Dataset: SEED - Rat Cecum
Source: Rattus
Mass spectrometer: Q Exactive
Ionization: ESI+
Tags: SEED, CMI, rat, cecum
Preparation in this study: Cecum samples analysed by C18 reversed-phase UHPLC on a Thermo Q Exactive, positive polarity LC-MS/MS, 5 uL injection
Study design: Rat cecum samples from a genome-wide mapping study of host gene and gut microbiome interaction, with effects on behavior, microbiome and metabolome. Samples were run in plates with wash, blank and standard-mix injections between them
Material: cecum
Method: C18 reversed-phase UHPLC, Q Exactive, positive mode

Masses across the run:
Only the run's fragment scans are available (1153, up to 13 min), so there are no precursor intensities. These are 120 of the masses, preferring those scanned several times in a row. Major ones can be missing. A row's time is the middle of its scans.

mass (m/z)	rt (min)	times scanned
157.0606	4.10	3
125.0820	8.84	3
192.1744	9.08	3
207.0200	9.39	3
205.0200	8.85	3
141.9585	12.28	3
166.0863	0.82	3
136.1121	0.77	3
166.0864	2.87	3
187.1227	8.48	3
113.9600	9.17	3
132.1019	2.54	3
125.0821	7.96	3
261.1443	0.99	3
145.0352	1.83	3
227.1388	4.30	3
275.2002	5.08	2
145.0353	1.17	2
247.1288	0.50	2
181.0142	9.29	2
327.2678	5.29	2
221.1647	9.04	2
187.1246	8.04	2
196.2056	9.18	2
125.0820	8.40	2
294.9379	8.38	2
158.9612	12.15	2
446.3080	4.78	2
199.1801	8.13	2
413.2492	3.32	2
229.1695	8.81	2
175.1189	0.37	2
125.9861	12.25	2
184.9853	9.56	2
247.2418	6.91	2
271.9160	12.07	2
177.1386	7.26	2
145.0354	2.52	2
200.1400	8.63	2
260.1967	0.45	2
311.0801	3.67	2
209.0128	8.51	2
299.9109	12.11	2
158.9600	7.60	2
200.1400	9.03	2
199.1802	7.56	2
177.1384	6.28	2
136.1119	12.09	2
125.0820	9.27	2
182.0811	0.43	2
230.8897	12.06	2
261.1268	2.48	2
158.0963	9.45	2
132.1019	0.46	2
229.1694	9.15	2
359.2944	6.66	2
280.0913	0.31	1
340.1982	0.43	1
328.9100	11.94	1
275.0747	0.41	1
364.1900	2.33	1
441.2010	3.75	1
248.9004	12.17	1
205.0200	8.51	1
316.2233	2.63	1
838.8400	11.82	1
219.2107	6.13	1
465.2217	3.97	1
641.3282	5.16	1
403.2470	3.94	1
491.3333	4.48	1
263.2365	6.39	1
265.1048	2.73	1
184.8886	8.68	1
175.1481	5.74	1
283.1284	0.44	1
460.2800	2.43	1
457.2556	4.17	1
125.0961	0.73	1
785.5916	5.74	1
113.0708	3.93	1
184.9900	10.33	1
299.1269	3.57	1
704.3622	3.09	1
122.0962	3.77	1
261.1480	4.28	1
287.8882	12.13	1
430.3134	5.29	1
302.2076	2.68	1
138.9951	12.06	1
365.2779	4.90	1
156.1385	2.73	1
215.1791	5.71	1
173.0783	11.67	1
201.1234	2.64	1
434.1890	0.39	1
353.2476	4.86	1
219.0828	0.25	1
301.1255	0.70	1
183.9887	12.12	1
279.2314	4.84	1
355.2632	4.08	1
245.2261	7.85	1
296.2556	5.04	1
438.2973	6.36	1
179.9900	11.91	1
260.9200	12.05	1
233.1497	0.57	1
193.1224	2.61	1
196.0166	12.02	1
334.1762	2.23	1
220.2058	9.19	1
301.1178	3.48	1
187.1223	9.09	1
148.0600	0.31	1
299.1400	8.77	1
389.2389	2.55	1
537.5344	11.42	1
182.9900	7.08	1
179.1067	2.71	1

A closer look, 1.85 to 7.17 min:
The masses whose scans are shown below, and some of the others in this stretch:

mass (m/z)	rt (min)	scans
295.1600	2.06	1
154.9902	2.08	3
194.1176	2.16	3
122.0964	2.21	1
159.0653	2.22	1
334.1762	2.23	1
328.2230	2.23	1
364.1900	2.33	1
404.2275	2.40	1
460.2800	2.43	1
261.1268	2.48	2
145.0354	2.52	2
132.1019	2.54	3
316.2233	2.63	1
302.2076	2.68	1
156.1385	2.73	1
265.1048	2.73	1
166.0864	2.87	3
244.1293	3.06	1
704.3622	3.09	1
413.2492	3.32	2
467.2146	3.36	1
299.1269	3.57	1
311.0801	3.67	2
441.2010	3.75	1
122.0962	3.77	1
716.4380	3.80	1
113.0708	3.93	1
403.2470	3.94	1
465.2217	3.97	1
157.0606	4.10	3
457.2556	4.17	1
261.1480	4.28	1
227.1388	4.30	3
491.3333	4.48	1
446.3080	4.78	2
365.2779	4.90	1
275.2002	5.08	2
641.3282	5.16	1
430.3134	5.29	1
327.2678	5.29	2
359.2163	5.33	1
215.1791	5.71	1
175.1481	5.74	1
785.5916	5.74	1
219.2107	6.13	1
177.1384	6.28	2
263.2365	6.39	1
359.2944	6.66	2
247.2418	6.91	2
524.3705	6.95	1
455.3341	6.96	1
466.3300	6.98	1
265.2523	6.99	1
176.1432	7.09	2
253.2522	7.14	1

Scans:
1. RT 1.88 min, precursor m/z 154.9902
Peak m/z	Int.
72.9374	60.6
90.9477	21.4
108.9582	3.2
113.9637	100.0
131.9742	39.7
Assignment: Reads as inorganic or metal-containing ion. (p = 0.80)

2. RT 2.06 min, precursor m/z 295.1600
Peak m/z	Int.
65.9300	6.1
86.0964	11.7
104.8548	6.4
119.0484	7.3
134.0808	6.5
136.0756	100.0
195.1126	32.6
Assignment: Fragments with one fitting formula: 136.0756 C8H10NO+, 134.0808 C5H12NO3+, 86.0964 C5H12N+. Commonly read as 136.0756 (tyrosine immonium), though other structures fit. No formula scored well. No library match.

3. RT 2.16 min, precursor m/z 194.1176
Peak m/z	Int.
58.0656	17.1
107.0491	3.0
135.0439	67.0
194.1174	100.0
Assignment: Tentatively (4-carboxyphenyl)methyl-trimethylazanium, C[N+](C)(C)Cc1ccc(C(=O)O)cc1 (C11H16NO2, [M]+). (p = 0.58).
Structure candidates for C11H16NO2 [M]+, most likely first:
  (4-carboxyphenyl)methyl-trimethylazanium, C[N+](C)(C)Cc1ccc(C(=O)O)cc1 (0.58)
  (3-carboxyphenyl)methyl-trimethylazanium, C[N+](C)(C)Cc1cccc(C(=O)O)c1 (0.06)
  not listed (0.36)
Assigned peaks:
  58.0656: C3H8N+ (C8H8O2 lost)
  107.0491: C7H7O+ (C4H9NO lost)
  135.0439: C8H7O2+ (C3H9N lost)
  194.1174: precursor

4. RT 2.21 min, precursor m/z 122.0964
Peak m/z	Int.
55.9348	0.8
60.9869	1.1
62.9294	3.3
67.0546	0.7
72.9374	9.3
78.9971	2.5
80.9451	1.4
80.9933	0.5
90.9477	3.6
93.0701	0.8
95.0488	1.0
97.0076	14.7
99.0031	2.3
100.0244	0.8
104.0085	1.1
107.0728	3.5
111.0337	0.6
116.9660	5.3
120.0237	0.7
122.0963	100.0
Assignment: Best ion formula, uncertain: C8H12N+.

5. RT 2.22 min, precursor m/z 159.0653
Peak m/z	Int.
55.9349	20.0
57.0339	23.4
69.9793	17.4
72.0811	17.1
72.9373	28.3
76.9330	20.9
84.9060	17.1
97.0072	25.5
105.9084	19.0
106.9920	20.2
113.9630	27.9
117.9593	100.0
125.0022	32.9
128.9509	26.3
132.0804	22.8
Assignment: Best ion formula, uncertain: C7H11O4+. A better scan would help confirm this.

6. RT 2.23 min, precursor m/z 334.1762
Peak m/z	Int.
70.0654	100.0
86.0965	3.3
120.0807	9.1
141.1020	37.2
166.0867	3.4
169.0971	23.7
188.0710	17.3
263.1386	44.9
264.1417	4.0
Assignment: [M+H]+ of C17H23N3O4; probably Ala-Pro-Phe, CC(N)C(=O)N1CCCC1C(=O)NC(Cc1ccccc1)C(=O)O or a near isomer. (p = 0.75). Class: Polypeptides.
Assigned peaks:
  70.0654: C4H8N+
  120.0807: C8H10N+
  141.1020: C7H13N2O+ (C10H11NO3 lost)
  169.0971: C8H13N2O2+ (C9H11NO2 lost)
  188.0710: C11H10NO2+ (C6H14N2O2 lost)
  263.1386: C14H19N2O3+ (C3H5NO lost)

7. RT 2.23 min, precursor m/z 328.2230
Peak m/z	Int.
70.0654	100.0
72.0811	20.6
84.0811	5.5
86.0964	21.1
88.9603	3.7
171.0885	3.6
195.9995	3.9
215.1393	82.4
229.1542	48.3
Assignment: Likely formula C16H29N3O4 ([M+H]+, ion C16H30N3O4+). (p = 0.96).
Structure candidates for C16H29N3O4 [M+H]+, most likely first:
  Ile-Pro-Val, CCC(C)C(N)C(=O)N1CCCC1C(=O)NC(C(=O)O)C(C)C (0.28)
  Leu-Pro-Val, CC(C)CC(N)C(=O)N1CCCC1C(=O)NC(C(=O)O)C(C)C (0.10)
  CCC(C)C(NC(=O)C1CCCN1C(=O)C(N)C(C)C)C(=O)O (0.03)
  not listed (0.59)
Assigned peaks:
  70.0654: C4H8N+
  72.0811: C4H10N+
  84.0811: C5H10N+
  86.0964: C5H12N+
  215.1393: C10H19N2O3+ (C6H11NO lost)
  229.1542: C11H21N2O3+ (C5H9NO lost)

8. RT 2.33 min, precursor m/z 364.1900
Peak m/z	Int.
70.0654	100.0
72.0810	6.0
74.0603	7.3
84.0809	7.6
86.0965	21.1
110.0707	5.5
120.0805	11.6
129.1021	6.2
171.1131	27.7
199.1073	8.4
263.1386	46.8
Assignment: Ranked ion formulas (unconfirmed): C15H30N3O5S+, score 0.64. Top candidate: [M+H]+ of C15H29N3O5S. Under C15H30N3O5S+: fragments: 263.1386 C14H19N2O3+, 199.1073 C9H15N2O3+, 171.1131 C8H15N2O2+, 129.1021 C6H13N2O+, 120.0805 C8H10N+, 110.0707 C5H8N3+, 86.0965 C5H12N+, 84.0809 C5H10N+, 74.0603 C3H8NO+, 72.0810 C4H10N+, 70.0654 C4H8N+. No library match.

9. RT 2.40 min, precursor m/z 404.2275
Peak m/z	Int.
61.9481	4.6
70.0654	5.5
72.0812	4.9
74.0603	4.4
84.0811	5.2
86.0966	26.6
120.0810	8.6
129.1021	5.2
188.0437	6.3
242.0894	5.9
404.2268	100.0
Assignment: Fragments with one fitting formula: 129.1021 C6H13N2O+, 120.0810 C8H10N+, 86.0966 C5H12N+, 84.0811 C5H10N+, 74.0603 C3H8NO+, 72.0812 C4H10N+, 70.0654 C4H8N+. Commonly read as 120.0810 (phenylalanine immonium), 86.0966 (leucine or isoleucine immonium), 84.0811 (lysine or pipecolate immonium), though other structures fit. No formula scored well. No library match.

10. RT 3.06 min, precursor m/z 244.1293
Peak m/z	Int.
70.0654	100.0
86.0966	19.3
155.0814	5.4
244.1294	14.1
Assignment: [M+H]+ of C10H17N3O4; a weak lead is Pro-Gly-Ala, CC(NC(=O)CNC(=O)C1CCCN1)C(=O)O or something close to it. (p = 0.51). Class: Carboxylic acids and derivatives.
Structure candidates for C10H17N3O4 [M+H]+, most likely first:
  Pro-Gly-Ala, CC(NC(=O)CNC(=O)C1CCCN1)C(=O)O (0.28)
  not listed (0.72)
Assigned peaks:
  70.0654: C4H8N+ (C6H10N2O4 lost)
  86.0966: C5H12N+ (C5H6N2O4 lost)
  155.0814: C7H11N2O2+ (C3H7NO2 lost)
  244.1294: precursor

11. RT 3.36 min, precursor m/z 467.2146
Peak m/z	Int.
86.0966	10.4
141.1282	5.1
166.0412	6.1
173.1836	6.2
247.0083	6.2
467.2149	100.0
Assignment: Tentatively JBIR-94, COc1cc(CCC(=O)NCCCCNC(=O)CCc2ccc(O)c(OC)c2)ccc1O (C24H32N2O6, [M+Na]+). This ion alone may not settle the call. (p = 0.54).
Assigned peaks:
  86.0966: C5H12N+
  141.1282: C9H17O+
  247.0083: C9H6NNaO6+•
  467.2149: precursor

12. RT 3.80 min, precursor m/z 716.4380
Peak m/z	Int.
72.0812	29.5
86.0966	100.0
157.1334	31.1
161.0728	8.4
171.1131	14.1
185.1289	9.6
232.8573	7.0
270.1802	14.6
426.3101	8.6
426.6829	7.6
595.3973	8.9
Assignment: Fragments with one fitting formula: 157.1334 C8H17N2O+, 86.0966 C5H12N+, 72.0812 C4H10N+. Commonly read as 86.0966 (leucine or isoleucine immonium), though other structures fit. No formula scored well. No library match.

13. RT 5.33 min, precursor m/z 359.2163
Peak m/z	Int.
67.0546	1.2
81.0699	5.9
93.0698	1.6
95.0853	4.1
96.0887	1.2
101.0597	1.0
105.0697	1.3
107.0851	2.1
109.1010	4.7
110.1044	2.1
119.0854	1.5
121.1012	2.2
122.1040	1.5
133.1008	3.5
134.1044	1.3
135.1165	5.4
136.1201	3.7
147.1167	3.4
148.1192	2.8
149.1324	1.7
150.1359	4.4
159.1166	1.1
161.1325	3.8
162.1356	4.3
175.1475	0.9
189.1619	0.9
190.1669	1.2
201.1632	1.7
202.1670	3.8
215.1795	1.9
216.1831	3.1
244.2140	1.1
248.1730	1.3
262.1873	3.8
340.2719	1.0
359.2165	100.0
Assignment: Fragments with one fitting formula: 161.1325 C12H17+, 159.1166 C12H15+, 149.1324 C11H17+, 147.1167 C11H15+, 135.1165 C10H15+, 133.1008 C10H13+, 121.1012 C9H13+, 119.0854 C9H11+, 109.1010 C8H13+, 107.0851 C8H11+, 105.0697 C8H9+, 101.0597 C5H9O2+, 95.0853 C7H11+, 93.0698 C7H9+, 81.0699 C6H9+, 67.0546 C5H7+. Ranked ion formulas (unconfirmed): C17H31N2O6+, score 0.14. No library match.

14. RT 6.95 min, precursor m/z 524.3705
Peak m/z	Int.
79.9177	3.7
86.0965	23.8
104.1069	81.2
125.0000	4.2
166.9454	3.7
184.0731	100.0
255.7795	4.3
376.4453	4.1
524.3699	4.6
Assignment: Lipid: LPC 18:0 (C26H54NO7P, [M+H]+). The spectrum gives chain length, not branching or attachment site.
Assigned peaks:
  86.0965: C5H12N+
  104.1069: C5H14NO+
  125.0000: C2H6O4P+
  184.0731: C5H15NO4P+
  524.3699: precursor

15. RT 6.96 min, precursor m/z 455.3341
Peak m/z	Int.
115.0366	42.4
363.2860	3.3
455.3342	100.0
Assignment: Ion formula C24H48NaO6+; adduct and structure open. (p = 0.97).
Assigned peaks:
  115.0366: C3H8NaO3+
  363.2860: C21H40NaO3+ (C3H8O3 lost)
  455.3342: precursor

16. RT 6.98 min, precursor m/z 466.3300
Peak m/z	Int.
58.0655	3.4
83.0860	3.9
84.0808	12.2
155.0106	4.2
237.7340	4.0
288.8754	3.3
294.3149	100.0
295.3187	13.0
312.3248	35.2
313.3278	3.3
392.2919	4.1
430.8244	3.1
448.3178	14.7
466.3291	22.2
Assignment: Likely formula C23H48NO6P ([M+H]+, ion C23H49NO6P+). (p = 0.96). Class: Glycerophospholipids.
Structure candidates for C23H48NO6P [M+H]+, most likely first:
  CCCCCCCCC=CCCCCCCCCNCCOP(=O)(O)OCC(O)CO (in silico) (0.09)
  not listed (0.91)
Assigned peaks:
  84.0808: C5H10N+
  155.0106: C3H8O5P+
  294.3149: C20H40N+ (C3H9O6P lost)
  312.3248: C20H42NO+ (C3H7O5P lost)
  392.2919: C20H43NO4P+ (C3H6O2 lost)
  448.3178: C23H47NO5P+ (H2O lost)
  466.3291: precursor

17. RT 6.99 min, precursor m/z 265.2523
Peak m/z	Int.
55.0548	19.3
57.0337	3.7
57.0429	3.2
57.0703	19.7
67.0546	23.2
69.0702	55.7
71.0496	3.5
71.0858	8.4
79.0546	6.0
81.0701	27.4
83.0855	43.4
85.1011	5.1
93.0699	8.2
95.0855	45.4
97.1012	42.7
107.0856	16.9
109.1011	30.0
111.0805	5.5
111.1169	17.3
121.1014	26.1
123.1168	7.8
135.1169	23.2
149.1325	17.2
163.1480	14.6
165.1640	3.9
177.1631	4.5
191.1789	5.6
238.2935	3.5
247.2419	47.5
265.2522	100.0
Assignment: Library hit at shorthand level: FA 18:1 | C18H34O2 | [M+H-H2O]+. Class: fatty acid.
Assigned peaks:
  55.0548: C4H7+
  57.0337: C3H5O+
  57.0703: C4H9+
  67.0546: C5H7+ (C13H26O lost)
  69.0702: C5H9+ (C13H24O lost)
  71.0496: C4H7O+ (C14H26 lost)
  71.0858: C5H11+ (C13H22O lost)
  79.0546: C6H7+ (C12H26O lost)
  81.0701: C6H9+ (C12H24O lost)
  83.0855: C6H11+ (C12H22O lost)
  85.1011: C6H13+ (C12H20O lost)
  93.0699: C7H9+ (C11H24O lost)
  95.0855: C7H11+ (C11H22O lost)
  97.1012: C7H13+ (C11H20O lost)
  107.0856: C8H11+ (C10H22O lost)
  109.1011: C8H13+ (C10H20O lost)
  111.0805: C7H11O+ (C11H22 lost)
  111.1169: C8H15+ (C10H18O lost)
  121.1014: C9H13+ (C9H20O lost)
  123.1168: C9H15+ (C9H18O lost)
  135.1169: C10H15+ (C8H18O lost)
  149.1325: C11H17+ (C7H16O lost)
  163.1480: C12H19+ (C6H14O lost)
  165.1640: C12H21+ (C6H12O lost)
  177.1631: C13H21+ (C5H12O lost)
  191.1789: C14H23+ (C4H10O lost)
  247.2419: C18H31+ (H2O lost)
  265.2522: precursor

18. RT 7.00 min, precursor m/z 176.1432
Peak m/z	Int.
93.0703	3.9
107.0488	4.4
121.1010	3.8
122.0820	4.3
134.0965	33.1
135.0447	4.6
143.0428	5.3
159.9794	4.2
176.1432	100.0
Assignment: Ion formula C12H18N+; adduct and structure open. (p = 0.91).
Assigned peaks:
  93.0703: C7H9+ (C5H9N lost)
  121.1010: C9H13+ (C3H5N lost)
  134.0965: C9H12N+ (C3H6 lost)
  176.1432: precursor

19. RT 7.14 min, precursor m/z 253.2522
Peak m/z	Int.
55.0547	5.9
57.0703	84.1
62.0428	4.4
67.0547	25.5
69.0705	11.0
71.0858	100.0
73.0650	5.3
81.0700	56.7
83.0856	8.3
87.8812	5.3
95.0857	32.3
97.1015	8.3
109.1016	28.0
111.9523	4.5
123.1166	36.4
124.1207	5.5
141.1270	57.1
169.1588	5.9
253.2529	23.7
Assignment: Ion formula C17H33O+; adduct and structure open. (p = 1.00). Class: Fatty Acyls.
Assigned peaks:
  55.0547: C4H7+ (C13H26O lost)
  57.0703: C4H9+ (C13H24O lost)
  67.0547: C5H7+ (C12H26O lost)
  69.0705: C5H9+ (C12H24O lost)
  71.0858: C5H11+ (C12H22O lost)
  73.0650: C4H9O+ (C13H24 lost)
  81.0700: C6H9+ (C11H24O lost)
  83.0856: C6H11+ (C11H22O lost)
  95.0857: C7H11+ (C10H22O lost)
  97.1015: C7H13+ (C10H20O lost)
  109.1016: C8H13+ (C9H20O lost)
  123.1166: C9H15+ (C8H18O lost)
  141.1270: C9H17O+ (C8H16 lost)
  169.1588: C11H21O+ (C6H12 lost)
  253.2529: precursor

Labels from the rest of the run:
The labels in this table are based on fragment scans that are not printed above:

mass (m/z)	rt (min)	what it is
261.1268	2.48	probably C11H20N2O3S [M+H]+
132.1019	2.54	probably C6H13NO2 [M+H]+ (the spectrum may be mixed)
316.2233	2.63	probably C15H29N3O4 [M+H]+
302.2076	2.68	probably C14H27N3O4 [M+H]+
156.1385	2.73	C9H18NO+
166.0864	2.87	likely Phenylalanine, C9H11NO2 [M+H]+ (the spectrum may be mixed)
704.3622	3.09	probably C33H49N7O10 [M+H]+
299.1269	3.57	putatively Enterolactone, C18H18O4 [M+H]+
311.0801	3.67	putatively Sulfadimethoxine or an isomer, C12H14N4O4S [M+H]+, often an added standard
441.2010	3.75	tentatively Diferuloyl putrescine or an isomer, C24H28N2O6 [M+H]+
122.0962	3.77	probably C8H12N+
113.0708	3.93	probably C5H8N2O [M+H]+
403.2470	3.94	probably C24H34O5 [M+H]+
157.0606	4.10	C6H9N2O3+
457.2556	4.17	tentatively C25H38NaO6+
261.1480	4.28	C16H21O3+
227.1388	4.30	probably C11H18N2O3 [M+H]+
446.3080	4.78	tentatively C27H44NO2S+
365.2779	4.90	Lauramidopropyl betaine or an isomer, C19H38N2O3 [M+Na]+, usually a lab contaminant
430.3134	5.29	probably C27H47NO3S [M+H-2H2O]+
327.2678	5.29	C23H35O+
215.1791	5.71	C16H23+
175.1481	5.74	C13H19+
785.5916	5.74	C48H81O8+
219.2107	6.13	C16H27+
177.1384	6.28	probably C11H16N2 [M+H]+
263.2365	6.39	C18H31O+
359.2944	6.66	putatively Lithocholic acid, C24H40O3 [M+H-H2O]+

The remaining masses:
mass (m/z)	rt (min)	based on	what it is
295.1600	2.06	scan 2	no label
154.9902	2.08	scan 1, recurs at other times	probably an inorganic or metal-containing ion (perhaps background, or a peak's tail)
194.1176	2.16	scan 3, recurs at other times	tentatively (4-carboxyphenyl)methyl-trimethylazanium, C11H16NO2 [M]+, usually a lab contaminant (perhaps background, or a peak's tail)
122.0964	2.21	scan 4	tentatively C8H12N+
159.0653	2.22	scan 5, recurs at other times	tentatively C7H11O4+ (perhaps background, or a peak's tail)
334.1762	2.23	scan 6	likely Ala-Pro-Phe or an isomer, C17H23N3O4 [M+H]+
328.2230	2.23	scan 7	probably C16H29N3O4 [M+H]+
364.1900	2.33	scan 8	no label
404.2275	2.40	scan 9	no label
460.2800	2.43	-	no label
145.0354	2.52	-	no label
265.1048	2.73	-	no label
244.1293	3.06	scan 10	tentatively Pro-Gly-Ala or an isomer, C10H17N3O4 [M+H]+
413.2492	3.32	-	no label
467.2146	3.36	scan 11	tentatively JBIR-94, C24H32N2O6 [M+Na]+
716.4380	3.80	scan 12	no label
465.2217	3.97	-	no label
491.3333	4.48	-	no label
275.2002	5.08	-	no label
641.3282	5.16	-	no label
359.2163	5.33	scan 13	no label
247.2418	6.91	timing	probably [M+H-2H2O]+ of the molecule that gives 265.2523 (putatively FA 18:1)
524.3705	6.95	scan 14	LPC 18:0, C26H54NO7P [M+H]+
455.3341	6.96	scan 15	C24H48NaO6+
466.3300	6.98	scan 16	probably C23H48NO6P [M+H]+
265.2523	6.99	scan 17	putatively FA 18:1, C18H34O2 [M+H-H2O]+
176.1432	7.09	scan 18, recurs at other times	C12H18N+ (perhaps background, or a peak's tail)
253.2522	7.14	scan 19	C17H33O+

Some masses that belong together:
- At 6.99 min, 2 masses probably come from one molecule, putatively FA 18:1 (C18H34O2): 265.2523 [M+H-H2O]+ and 247.2418 [M+H-2H2O]+.